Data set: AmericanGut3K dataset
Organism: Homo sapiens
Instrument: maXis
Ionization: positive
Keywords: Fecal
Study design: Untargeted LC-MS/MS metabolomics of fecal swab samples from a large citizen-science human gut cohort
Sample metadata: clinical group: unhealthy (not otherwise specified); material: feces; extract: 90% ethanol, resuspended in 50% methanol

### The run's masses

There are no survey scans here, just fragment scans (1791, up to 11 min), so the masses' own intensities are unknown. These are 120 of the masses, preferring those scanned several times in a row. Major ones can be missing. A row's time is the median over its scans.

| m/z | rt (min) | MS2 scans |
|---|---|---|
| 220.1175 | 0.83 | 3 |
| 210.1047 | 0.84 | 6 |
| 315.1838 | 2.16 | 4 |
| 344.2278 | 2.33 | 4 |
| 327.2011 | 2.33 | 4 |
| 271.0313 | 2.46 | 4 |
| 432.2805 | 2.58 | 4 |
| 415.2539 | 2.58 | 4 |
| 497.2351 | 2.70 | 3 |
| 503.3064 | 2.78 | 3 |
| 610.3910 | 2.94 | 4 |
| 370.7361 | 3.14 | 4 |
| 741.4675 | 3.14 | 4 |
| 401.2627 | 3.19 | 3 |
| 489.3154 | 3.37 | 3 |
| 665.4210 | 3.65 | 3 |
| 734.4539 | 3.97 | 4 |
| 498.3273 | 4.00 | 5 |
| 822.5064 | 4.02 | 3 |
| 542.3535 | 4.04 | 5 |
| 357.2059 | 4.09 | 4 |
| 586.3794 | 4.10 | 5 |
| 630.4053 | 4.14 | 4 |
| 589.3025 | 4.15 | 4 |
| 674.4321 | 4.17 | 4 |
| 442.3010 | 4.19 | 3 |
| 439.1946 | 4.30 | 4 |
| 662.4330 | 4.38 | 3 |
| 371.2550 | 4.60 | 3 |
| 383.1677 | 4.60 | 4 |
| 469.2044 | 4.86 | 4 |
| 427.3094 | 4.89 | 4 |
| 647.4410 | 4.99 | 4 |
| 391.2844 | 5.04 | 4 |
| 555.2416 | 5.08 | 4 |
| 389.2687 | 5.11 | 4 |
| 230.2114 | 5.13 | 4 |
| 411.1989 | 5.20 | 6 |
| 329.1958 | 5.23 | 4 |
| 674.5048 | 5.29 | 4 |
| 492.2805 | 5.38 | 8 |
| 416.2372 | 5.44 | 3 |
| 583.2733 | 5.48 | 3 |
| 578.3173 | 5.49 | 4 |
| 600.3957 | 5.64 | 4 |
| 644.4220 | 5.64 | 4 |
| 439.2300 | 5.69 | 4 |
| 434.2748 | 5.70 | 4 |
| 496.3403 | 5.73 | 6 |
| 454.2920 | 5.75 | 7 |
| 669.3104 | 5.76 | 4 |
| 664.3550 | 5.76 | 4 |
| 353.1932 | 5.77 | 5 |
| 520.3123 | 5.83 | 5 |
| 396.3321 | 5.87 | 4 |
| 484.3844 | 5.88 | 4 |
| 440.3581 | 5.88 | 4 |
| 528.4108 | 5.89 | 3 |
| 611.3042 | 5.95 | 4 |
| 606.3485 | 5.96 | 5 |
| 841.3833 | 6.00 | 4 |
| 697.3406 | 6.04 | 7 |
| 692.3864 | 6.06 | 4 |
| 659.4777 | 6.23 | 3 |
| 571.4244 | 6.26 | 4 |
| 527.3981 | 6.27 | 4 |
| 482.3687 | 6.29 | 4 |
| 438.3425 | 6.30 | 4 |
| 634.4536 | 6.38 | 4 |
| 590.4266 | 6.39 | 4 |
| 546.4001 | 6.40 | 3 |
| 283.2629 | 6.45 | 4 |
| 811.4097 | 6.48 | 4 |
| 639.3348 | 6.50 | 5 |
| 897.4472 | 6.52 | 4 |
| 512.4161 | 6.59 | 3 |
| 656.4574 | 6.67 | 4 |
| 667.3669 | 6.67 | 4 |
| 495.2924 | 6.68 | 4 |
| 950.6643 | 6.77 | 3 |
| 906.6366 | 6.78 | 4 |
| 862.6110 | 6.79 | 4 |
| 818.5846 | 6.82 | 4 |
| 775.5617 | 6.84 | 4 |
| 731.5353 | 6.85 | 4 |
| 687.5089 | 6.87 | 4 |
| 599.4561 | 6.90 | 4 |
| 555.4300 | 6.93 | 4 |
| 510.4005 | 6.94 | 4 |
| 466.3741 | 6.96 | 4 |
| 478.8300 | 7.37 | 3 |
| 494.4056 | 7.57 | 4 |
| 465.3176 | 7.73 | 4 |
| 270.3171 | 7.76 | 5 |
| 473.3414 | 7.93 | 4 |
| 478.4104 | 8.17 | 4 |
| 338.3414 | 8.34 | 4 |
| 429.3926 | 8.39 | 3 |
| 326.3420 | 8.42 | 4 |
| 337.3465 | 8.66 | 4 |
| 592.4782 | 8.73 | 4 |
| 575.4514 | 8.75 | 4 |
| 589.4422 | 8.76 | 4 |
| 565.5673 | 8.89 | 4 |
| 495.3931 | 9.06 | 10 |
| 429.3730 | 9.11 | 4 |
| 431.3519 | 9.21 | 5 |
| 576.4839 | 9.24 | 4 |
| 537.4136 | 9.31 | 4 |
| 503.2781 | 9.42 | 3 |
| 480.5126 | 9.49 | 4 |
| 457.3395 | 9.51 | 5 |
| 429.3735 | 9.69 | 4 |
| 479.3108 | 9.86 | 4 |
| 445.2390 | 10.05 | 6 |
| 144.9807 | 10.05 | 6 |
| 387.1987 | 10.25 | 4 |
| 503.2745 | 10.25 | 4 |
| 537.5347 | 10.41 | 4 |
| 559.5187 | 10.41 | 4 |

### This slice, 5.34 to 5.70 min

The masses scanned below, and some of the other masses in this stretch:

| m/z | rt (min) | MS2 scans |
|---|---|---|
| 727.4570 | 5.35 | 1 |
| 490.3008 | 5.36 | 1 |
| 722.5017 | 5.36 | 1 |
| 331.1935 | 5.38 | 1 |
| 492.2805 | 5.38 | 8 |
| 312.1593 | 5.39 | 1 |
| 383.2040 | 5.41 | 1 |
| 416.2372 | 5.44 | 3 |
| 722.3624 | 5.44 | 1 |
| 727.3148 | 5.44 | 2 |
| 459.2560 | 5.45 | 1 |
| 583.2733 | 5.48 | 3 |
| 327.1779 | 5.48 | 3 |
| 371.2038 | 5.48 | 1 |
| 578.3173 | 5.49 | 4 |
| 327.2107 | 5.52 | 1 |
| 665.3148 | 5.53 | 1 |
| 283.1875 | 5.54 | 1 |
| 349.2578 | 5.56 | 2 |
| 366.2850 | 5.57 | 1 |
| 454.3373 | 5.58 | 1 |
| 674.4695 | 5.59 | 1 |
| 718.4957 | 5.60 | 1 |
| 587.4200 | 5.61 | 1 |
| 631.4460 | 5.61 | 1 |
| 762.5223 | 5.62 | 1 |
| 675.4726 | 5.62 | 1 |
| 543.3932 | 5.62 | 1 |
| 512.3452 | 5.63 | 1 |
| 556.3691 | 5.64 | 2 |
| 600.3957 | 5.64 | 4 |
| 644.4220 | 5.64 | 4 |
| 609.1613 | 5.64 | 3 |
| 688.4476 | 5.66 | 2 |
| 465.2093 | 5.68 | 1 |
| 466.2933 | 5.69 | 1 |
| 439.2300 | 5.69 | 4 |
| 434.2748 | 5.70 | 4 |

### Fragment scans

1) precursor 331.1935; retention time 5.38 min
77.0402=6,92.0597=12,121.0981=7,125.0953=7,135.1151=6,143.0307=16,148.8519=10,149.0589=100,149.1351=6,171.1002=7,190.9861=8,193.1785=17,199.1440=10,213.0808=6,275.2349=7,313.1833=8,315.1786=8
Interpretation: Best ion formula, uncertain: C17H31O4S+. This scan alone may not settle the call.
Peak assignments: 125.0953 C8H13O+; 149.0589 C9H9O2+; 171.1002 C9H15O3+ (C8H16OS lost); 313.1833 C17H29O3S+ (H2O lost)

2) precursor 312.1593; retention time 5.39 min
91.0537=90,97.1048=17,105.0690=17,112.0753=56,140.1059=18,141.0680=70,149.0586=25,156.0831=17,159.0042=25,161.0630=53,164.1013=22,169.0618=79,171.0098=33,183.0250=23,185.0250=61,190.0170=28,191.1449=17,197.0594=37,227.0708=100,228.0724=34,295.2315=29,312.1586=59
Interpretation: [M+H]+ of C19H21NO3, probably Piperettine, O=C(C=CC=CC=Cc1ccc2c(c1)OCO2)N1CCCCC1.

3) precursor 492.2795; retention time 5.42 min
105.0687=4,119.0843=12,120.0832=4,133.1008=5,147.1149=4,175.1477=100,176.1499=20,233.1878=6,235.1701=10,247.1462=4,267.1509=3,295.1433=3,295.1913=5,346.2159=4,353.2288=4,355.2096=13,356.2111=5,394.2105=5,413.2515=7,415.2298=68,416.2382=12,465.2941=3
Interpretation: Ion C23H42NO10+, likely [M+NH4]+ of C23H38O10; structure open. Class: Carboxylic acids and derivatives.
Peak assignments: 119.0843 C9H11+; 133.1008 C10H13+; 175.1477 C13H19+; 235.1701 C15H23O2+; 247.1462 C19H19+; 295.1913 C17H27O4+ (C6H15NO6 lost); 355.2096 C19H31O6+ (C4H11NO4 lost); 413.2515 C22H37O7+ (CH5NO3 lost); 415.2298 C21H35O8+ (C2H7NO2 lost); 416.2382 C21H36O8+•
Candidates for C23H38O10 [M+NH4]+, with the chance of each: (4,6,7,9-tetraacetyloxy-5-propyldecan-2-yl) acetate, CCCC(C(CC(C)OC(C)=O)OC(C)=O)C(OC(C)=O)C(CC(C)OC(C)=O)OC(C)=O (9%); CCCC(CC(CC(CC(CC(C)OC(C)=O)OC(C)=O)OC(C)=O)OC(C)=O)OC(C)=O (in silico) (5%); not listed (86%)

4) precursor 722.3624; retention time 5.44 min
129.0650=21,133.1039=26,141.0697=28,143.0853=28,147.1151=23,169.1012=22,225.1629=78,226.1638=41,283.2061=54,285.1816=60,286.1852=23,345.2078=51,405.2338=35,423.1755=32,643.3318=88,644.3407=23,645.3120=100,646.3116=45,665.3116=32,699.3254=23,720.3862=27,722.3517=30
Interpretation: Best ion formula, uncertain: C33H56NO16+. This scan alone may not settle the call.
Peak assignments: 141.0697 C11H9+; 143.0853 C11H11+; 169.1012 C13H13+; 225.1629 C17H21+; 283.2061 C20H27O+; 345.2078 C24H27NO+•; 643.3318 C32H51O13+ (CH5NO3 lost); 644.3407 C32H52O13+•; 645.3120 C31H49O14+ (C2H7NO2 lost); 722.3517 C33H56NO16+ (precursor)

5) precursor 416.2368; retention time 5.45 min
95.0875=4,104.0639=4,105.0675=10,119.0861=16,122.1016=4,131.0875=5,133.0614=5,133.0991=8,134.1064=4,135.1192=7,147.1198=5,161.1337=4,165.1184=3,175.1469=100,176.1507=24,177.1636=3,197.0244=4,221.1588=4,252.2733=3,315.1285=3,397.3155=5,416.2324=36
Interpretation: Ion C23H34N3O2S+, likely [M+H]+ of C23H33N3O2S; structure open. This scan alone may not settle the call.
Peak assignments: 119.0861 C9H11+; 147.1198 C8H19S+; 175.1469 C13H19+; 416.2324 C23H34N3O2S+ (precursor)
Candidates for C23H33N3O2S [M+H]+, with the chance of each: Cc1cc(C(C)(C)C)cc(C)c1CN1CCN(c2ccc(S(N)(=O)=O)cc2)CC1 (11%); not listed (89%)

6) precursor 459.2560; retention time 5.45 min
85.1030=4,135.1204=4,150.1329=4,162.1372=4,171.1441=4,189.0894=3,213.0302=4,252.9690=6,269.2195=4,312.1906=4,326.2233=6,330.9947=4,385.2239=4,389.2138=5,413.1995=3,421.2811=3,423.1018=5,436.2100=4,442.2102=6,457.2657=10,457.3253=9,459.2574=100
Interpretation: Best ion formula, uncertain: C21H40NaO9+. This ion alone may not settle the call.

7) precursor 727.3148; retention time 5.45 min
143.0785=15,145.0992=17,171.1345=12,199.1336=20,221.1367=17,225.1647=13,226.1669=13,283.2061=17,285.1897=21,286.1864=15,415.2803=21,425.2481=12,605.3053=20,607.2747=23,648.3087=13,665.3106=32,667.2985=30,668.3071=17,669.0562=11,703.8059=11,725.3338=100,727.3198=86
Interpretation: No confident match or formula.

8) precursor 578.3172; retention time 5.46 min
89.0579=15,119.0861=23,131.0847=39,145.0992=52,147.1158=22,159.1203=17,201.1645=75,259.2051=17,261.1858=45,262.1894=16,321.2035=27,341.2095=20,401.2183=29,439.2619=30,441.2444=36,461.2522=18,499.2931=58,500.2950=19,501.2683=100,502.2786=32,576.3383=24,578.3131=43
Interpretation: Best ion formula, uncertain: C27H48NO12+.
Peak assignments: 119.0861 C9H11+; 131.0847 C10H11+; 147.1158 C11H15+; 201.1645 C15H21+; 259.2051 C18H27O+; 261.1858 C17H25O2+; 321.2035 C19H29O4+; 401.2183 C20H33O8+ (C7H15NO4 lost); 461.2522 C26H37O7+; 501.2683 C25H41O10+ (C2H7NO2 lost); 502.2786 C25H42O10+•; 578.3131 C27H48NO12+ (precursor)
Candidates for C27H44O12 [M+NH4]+, with the chance of each: CC1=CC2C(=C(COC3OC(CO)C(O)C(O)C3O)CCC2C(C)COC2OC(CO)C(O)C(O)C2O)CC1 (10%); CC(C)C1CCC(COC2OC(CO)C(O)C(O)C2O)=C2CCC(COC3OC(CO)C(O)C(O)C3O)=CC21 (7%); not listed (83%)

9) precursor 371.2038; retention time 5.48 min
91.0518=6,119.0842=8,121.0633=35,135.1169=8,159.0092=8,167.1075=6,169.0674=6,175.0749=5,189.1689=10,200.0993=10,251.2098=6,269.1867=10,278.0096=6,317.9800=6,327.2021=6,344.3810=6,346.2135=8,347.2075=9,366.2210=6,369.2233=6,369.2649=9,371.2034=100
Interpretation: By mass alone: 135.1169 C10H15+.

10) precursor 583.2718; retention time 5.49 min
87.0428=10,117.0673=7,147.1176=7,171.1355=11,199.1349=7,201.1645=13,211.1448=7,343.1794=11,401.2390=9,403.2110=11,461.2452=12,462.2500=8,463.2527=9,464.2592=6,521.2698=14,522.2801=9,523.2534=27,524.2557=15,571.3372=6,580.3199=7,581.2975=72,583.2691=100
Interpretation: Best ion formula, uncertain: C27H44NaO12+. This scan alone may not settle the call.

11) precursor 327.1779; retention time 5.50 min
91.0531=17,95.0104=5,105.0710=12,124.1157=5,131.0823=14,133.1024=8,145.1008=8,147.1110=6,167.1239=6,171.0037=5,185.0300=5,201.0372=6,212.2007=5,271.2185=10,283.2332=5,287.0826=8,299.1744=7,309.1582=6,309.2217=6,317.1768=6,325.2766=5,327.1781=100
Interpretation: By mass alone: 145.1008 C11H13+.

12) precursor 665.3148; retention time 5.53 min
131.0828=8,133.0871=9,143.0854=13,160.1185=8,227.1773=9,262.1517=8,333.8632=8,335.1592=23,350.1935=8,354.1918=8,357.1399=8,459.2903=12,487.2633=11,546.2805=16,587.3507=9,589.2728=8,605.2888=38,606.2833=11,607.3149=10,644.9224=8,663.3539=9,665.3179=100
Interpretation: Best ion formula, uncertain: C32H50NaO13+.
Peak assignments: 143.0854 C11H11+; 335.1592 C20H24NaO3+; 357.1399 C13H25O11+; 487.2633 C26H40NaO7+ (C6H10O6 lost); 605.2888 C30H46NaO11+ (C2H4O2 lost); 665.3179 C32H50NaO13+ (precursor)

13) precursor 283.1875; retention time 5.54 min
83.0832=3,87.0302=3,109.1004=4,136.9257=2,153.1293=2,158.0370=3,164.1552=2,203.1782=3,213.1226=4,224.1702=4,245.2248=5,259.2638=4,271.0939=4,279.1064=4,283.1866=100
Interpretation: Best ion formula, uncertain: C14H28NaO4+. This scan alone may not settle the call.

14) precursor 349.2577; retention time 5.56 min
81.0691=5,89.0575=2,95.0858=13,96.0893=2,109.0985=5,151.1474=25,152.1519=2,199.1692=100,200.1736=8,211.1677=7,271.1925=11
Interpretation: Formula candidates: C18H37O6+, score 0.56. If right, neutral C18H36O6, [M+H]+. If C18H37O6+: fragments: 199.1692 C12H23O2+, 151.1474 C11H19+, 95.0858 C7H11+, 81.0691 C6H9+.

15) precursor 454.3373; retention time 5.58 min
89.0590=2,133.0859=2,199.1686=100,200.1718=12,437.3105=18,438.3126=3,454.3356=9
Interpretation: [M+NH4]+ of C22H44O8, probably CCCCCCCCCC(=O)OCCOCCOCCOCCOCCOCCO.
Peak assignments: 199.1686 C12H23O2+ (piece *CCOC(=O)CCCCCCCCC); 437.3105 C22H45O8+ (NH3 lost); 454.3356 C22H48NO8+ (precursor)
Candidates for C22H44O8 [M+NH4]+, with the chance of each: CCCCCCCCCC(=O)OCCOCCOCCOCCOCCOCCO (77%); not listed (23%)

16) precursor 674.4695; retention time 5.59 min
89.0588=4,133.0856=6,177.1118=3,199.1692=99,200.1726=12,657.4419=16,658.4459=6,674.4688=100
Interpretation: [M+NH4]+ of C32H64O13, probably CCCCCCCCCC(=O)OCCOCCOCCOCCOCCOCCOCCOCCOCCOCCOCCO.
Peak assignments: 89.0588 C4H9O2+ (piece *CCOCCO); 133.0856 C6H13O3+ (piece *CCOCCOCCO); 199.1692 C12H23O2+ (piece *CCOC(=O)CCCCCCCCC); 657.4419 C32H65O13+ (NH3 lost); 674.4688 C32H68NO13+ (precursor)
Candidates for C32H64O13 [M+NH4]+, with the chance of each: CCCCCCCCCC(=O)OCCOCCOCCOCCOCCOCCOCCOCCOCCOCCOCCO (76%); not listed (24%)

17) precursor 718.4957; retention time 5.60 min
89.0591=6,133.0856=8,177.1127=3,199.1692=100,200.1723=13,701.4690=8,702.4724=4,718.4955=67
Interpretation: [M+NH4]+ of C34H68O14; best candidate, uncertain: CCCCCCCCCC(=O)OCCOCCOCCOCCOCCOCCOCCOCCOCCOCCOCCOCCO.
Peak assignments: 89.0591 C4H9O2+; 133.0856 C6H13O3+; 199.1692 C12H23O2+; 701.4690 C34H69O14+ (NH3 lost); 718.4955 C34H72NO14+ (precursor)
Candidates for C34H68O14 [M+NH4]+, with the chance of each: CCCCCCCCCC(=O)OCCOCCOCCOCCOCCOCCOCCOCCOCCOCCOCCOCCO (63%); not listed (37%)

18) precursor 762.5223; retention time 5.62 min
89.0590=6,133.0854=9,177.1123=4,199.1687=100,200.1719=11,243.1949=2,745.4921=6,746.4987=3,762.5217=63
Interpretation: [M+NH4]+ of C36H72O15, probably CCCCCCCCCC(=O)OCCOCCOCCOCCOCCOCCOCCOCCOCCOCCOCCOCCOCCO.
Peak assignments: 89.0590 C4H9O2+ (piece *CCOCCO); 133.0854 C6H13O3+ (piece *CCOCCOCCO); 199.1687 C12H23O2+ (piece *CCOC(=O)CCCCCCCCC); 745.4921 C36H73O15+ (NH3 lost); 762.5217 C36H76NO15+ (precursor)
Candidates for C36H72O15 [M+NH4]+, with the chance of each: CCCCCCCCCC(=O)OCCOCCOCCOCCOCCOCCOCCOCCOCCOCCOCCOCCOCCO (73%); not listed (27%)

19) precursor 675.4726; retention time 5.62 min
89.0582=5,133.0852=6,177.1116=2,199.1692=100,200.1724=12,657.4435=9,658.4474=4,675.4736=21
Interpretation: [M+NH4]+ of C32H64O13, probably CCCCCCCCCC(=O)OCCOCCOCCOCCOCCOCCOCCOCCOCCOCCOCCO. Class: Fatty Acyls. The selected precursor is its M+1 isotope peak.

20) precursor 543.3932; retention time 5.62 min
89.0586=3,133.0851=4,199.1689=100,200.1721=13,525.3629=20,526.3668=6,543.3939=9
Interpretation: Best ion formula, uncertain: C36H51N2O2+. This ion alone may not settle the call.
Peak assignments: 199.1689 C12H23O2+; 543.3939 C36H51N2O2+ (precursor)

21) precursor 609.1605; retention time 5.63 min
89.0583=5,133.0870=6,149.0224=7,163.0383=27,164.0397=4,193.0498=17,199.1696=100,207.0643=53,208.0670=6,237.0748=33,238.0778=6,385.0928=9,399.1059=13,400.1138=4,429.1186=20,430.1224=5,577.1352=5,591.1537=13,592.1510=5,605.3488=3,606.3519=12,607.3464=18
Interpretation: Ion C31H29O13+, likely [M+H]+ of C31H28O13; structure open.
Peak assignments: 149.0224 C8H5O3+; 163.0383 C9H7O3+; 193.0498 C10H9O4+; 207.0643 C11H11O4+; 237.0748 C12H13O5+; 385.0928 C20H17O8+; 399.1059 C21H19O8+; 429.1186 C22H21O9+ (C9H8O4 lost); 577.1352 C30H25O12+ (CH4O lost)

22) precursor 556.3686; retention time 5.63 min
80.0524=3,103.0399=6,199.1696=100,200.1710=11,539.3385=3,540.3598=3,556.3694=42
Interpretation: [M+NH4]+ of C26H50O11, probably CCCCCCCCCC(=O)OCCOCCOCCOCCOCCOCCOCCOCC(=O)O.
Peak assignments: 199.1696 C12H23O2+ (piece *CCOC(=O)CCCCCCCCC); 556.3694 C26H54NO11+ (precursor)
Candidates for C26H50O11 [M+NH4]+, with the chance of each: CCCCCCCCCC(=O)OCCOCCOCCOCCOCCOCCOCCOCC(=O)O (77%); not listed (23%)

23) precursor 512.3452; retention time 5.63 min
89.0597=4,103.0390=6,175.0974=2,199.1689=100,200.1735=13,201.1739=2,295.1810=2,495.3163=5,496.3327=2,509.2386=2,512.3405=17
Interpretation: [M+NH4]+ of C24H46O10; best candidate, uncertain: CCCCCCCCCC(=O)OCCOCCOCCOCCOCCOCCOCC(=O)O.
Peak assignments: 89.0597 C4H9O2+; 103.0390 C4H7O3+; 199.1689 C12H23O2+; 495.3163 C24H47O10+ (NH3 lost); 512.3405 C24H50NO10+ (precursor)
Candidates for C24H46O10 [M+NH4]+, with the chance of each: CCCCCCCCCC(=O)OCCOCCOCCOCCOCCOCCOCC(=O)O (59%); not listed (41%)

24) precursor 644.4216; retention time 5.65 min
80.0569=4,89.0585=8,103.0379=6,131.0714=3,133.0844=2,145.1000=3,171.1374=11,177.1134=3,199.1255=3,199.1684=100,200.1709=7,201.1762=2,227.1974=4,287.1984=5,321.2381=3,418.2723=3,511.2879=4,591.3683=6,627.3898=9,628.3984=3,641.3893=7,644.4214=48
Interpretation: [M+NH4]+ of C30H58O13, probably CCCCCCCCCC(=O)OCCOCCOCCOCCOCCOCCOCCOCCOCCOCC(=O)O.
Peak assignments: 103.0379 C4H7O3+ (piece *CCOCC(=O)O); 171.1374 C10H19O2+ (piece *OC(=O)CCCCCCCCC); 199.1684 C12H23O2+ (piece *CCOC(=O)CCCCCCCCC); 287.1984 C19H27O2+; 627.3898 C30H59O13+ (NH3 lost); 644.4214 C30H62NO13+ (precursor)
Candidates for C30H58O13 [M+NH4]+, with the chance of each: CCCCCCCCCC(=O)OCCOCCOCCOCCOCCOCCOCCOCCOCCOCC(=O)O (73%); not listed (27%)

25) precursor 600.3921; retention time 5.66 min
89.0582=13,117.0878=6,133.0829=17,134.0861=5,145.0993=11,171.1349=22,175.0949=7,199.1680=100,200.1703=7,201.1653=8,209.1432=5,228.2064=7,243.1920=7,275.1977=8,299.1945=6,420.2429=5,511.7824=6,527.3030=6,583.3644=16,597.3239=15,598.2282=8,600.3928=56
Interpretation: [M+NH4]+ of C28H54O12, probably CCCCCCCCCC(=O)OCCOCCOCCOCCOCCOCCOCCOCCOCC(=O)O. This scan alone may not settle the call.
Peak assignments: 199.1680 C12H23O2+ (piece *CCOC(=O)CCCCCCCCC); 527.3030 C24H47O12+ (piece *CCCCCC(=O)OCCOCCOCCOCCOCCOCCOCCOCCOCC(=O)O); 583.3644 C28H55O12+ (NH3 lost); 600.3928 C28H58NO12+ (precursor)
Candidates for C28H54O12 [M+NH4]+, with the chance of each: CCCCCCCCCC(=O)OCCOCCOCCOCCOCCOCCOCCOCCOCC(=O)O (74%); not listed (26%)

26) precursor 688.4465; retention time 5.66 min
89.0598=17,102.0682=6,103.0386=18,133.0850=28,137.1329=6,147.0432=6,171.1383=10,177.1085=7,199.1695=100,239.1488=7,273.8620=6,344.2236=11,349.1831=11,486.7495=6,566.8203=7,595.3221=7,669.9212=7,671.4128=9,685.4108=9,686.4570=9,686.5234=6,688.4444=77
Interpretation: Best ion formula, uncertain: C32H66NO14+.
Peak assignments: 89.0598 C4H9O2+; 103.0386 C4H7O3+; 133.0850 C6H13O3+; 137.1329 C10H17+; 147.0432 C9H7O2+; 171.1383 C10H19O2+; 199.1695 C12H23O2+; 239.1488 C10H23O6+; 349.1831 C16H29O8+; 688.4444 C32H66NO14+ (precursor)

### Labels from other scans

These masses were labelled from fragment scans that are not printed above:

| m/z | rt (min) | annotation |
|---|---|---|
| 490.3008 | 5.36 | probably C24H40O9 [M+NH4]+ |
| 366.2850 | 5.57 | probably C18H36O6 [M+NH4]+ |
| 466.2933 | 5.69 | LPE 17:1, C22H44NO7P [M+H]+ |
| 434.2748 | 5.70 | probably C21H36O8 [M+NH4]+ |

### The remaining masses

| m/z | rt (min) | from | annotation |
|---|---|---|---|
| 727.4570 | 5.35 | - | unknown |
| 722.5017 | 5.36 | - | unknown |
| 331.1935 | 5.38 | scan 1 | tentatively C17H31O4S+ |
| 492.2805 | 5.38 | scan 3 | probably C23H38O10 [M+NH4]+ |
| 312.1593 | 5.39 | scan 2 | likely Piperettine, C19H21NO3 [M+H]+ |
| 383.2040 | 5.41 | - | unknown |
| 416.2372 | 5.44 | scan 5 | probably C23H33N3O2S [M+H]+ |
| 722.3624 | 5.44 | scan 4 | tentatively C33H56NO16+ |
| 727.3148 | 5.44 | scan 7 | unknown |
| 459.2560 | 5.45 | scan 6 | tentatively C21H40NaO9+ |
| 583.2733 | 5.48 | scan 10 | tentatively C27H44NaO12+ |
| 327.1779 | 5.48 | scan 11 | unknown |
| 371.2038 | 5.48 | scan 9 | unknown |
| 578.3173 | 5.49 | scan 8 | tentatively C27H48NO12+ |
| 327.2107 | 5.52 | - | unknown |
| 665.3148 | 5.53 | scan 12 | tentatively C32H50NaO13+ |
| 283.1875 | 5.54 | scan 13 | tentatively C14H28NaO4+ |
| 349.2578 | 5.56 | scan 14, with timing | probably [M+H]+ of the molecule that gives 366.2850 (C18H36O6) |
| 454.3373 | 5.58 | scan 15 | likely CCCCCCCCCC(=O)OCCOCCOCCOCCOCCOCCO, C22H44O8 [M+NH4]+, usually a lab contaminant |
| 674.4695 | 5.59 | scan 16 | likely CCCCCCCCCC(=O)OCCOCCOCCOCCOCCOCCOCCOCCOCCOCCOCCO, C32H64O13 [M+NH4]+, usually a lab contaminant |
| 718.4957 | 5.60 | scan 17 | tentatively CCCCCCCCCC(=O)OCCOCCOCCOCCOCCOCCOCCOCCOCCOCCOCCOCCO, C34H68O14 [M+NH4]+, usually a lab contaminant |
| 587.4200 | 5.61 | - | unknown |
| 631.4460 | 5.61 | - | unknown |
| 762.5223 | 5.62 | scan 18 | likely CCCCCCCCCC(=O)OCCOCCOCCOCCOCCOCCOCCOCCOCCOCCOCCOCCOCCO, C36H72O15 [M+NH4]+, usually a lab contaminant |
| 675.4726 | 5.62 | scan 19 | perhaps an isotope peak of C32H68NO13+ |
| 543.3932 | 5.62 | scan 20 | tentatively C36H51N2O2+ |
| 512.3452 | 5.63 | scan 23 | tentatively CCCCCCCCCC(=O)OCCOCCOCCOCCOCCOCCOCC(=O)O, C24H46O10 [M+NH4]+, usually a lab contaminant |
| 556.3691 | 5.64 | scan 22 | likely CCCCCCCCCC(=O)OCCOCCOCCOCCOCCOCCOCCOCC(=O)O, C26H50O11 [M+NH4]+, usually a lab contaminant |
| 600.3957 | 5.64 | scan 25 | likely CCCCCCCCCC(=O)OCCOCCOCCOCCOCCOCCOCCOCCOCC(=O)O, C28H54O12 [M+NH4]+, usually a lab contaminant |
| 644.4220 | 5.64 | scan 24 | likely CCCCCCCCCC(=O)OCCOCCOCCOCCOCCOCCOCCOCCOCCOCC(=O)O, C30H58O13 [M+NH4]+, usually a lab contaminant |
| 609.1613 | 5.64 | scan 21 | probably C31H28O13 [M+H]+ |
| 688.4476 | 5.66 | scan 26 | tentatively C32H66NO14+, in a PEG-type series, so probably a contaminant |
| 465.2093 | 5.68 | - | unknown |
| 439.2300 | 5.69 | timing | probably [M+Na]+ of the molecule that gives 434.2748 (C21H36O8) |

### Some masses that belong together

- At 5.57 min, 2 masses probably come from one molecule, C18H36O6: 366.2850 [M+NH4]+ and 349.2578 [M+H]+.
- At 5.70 min, 2 masses probably come from one molecule, C21H36O8: 434.2748 [M+NH4]+ and 439.2300 [M+Na]+.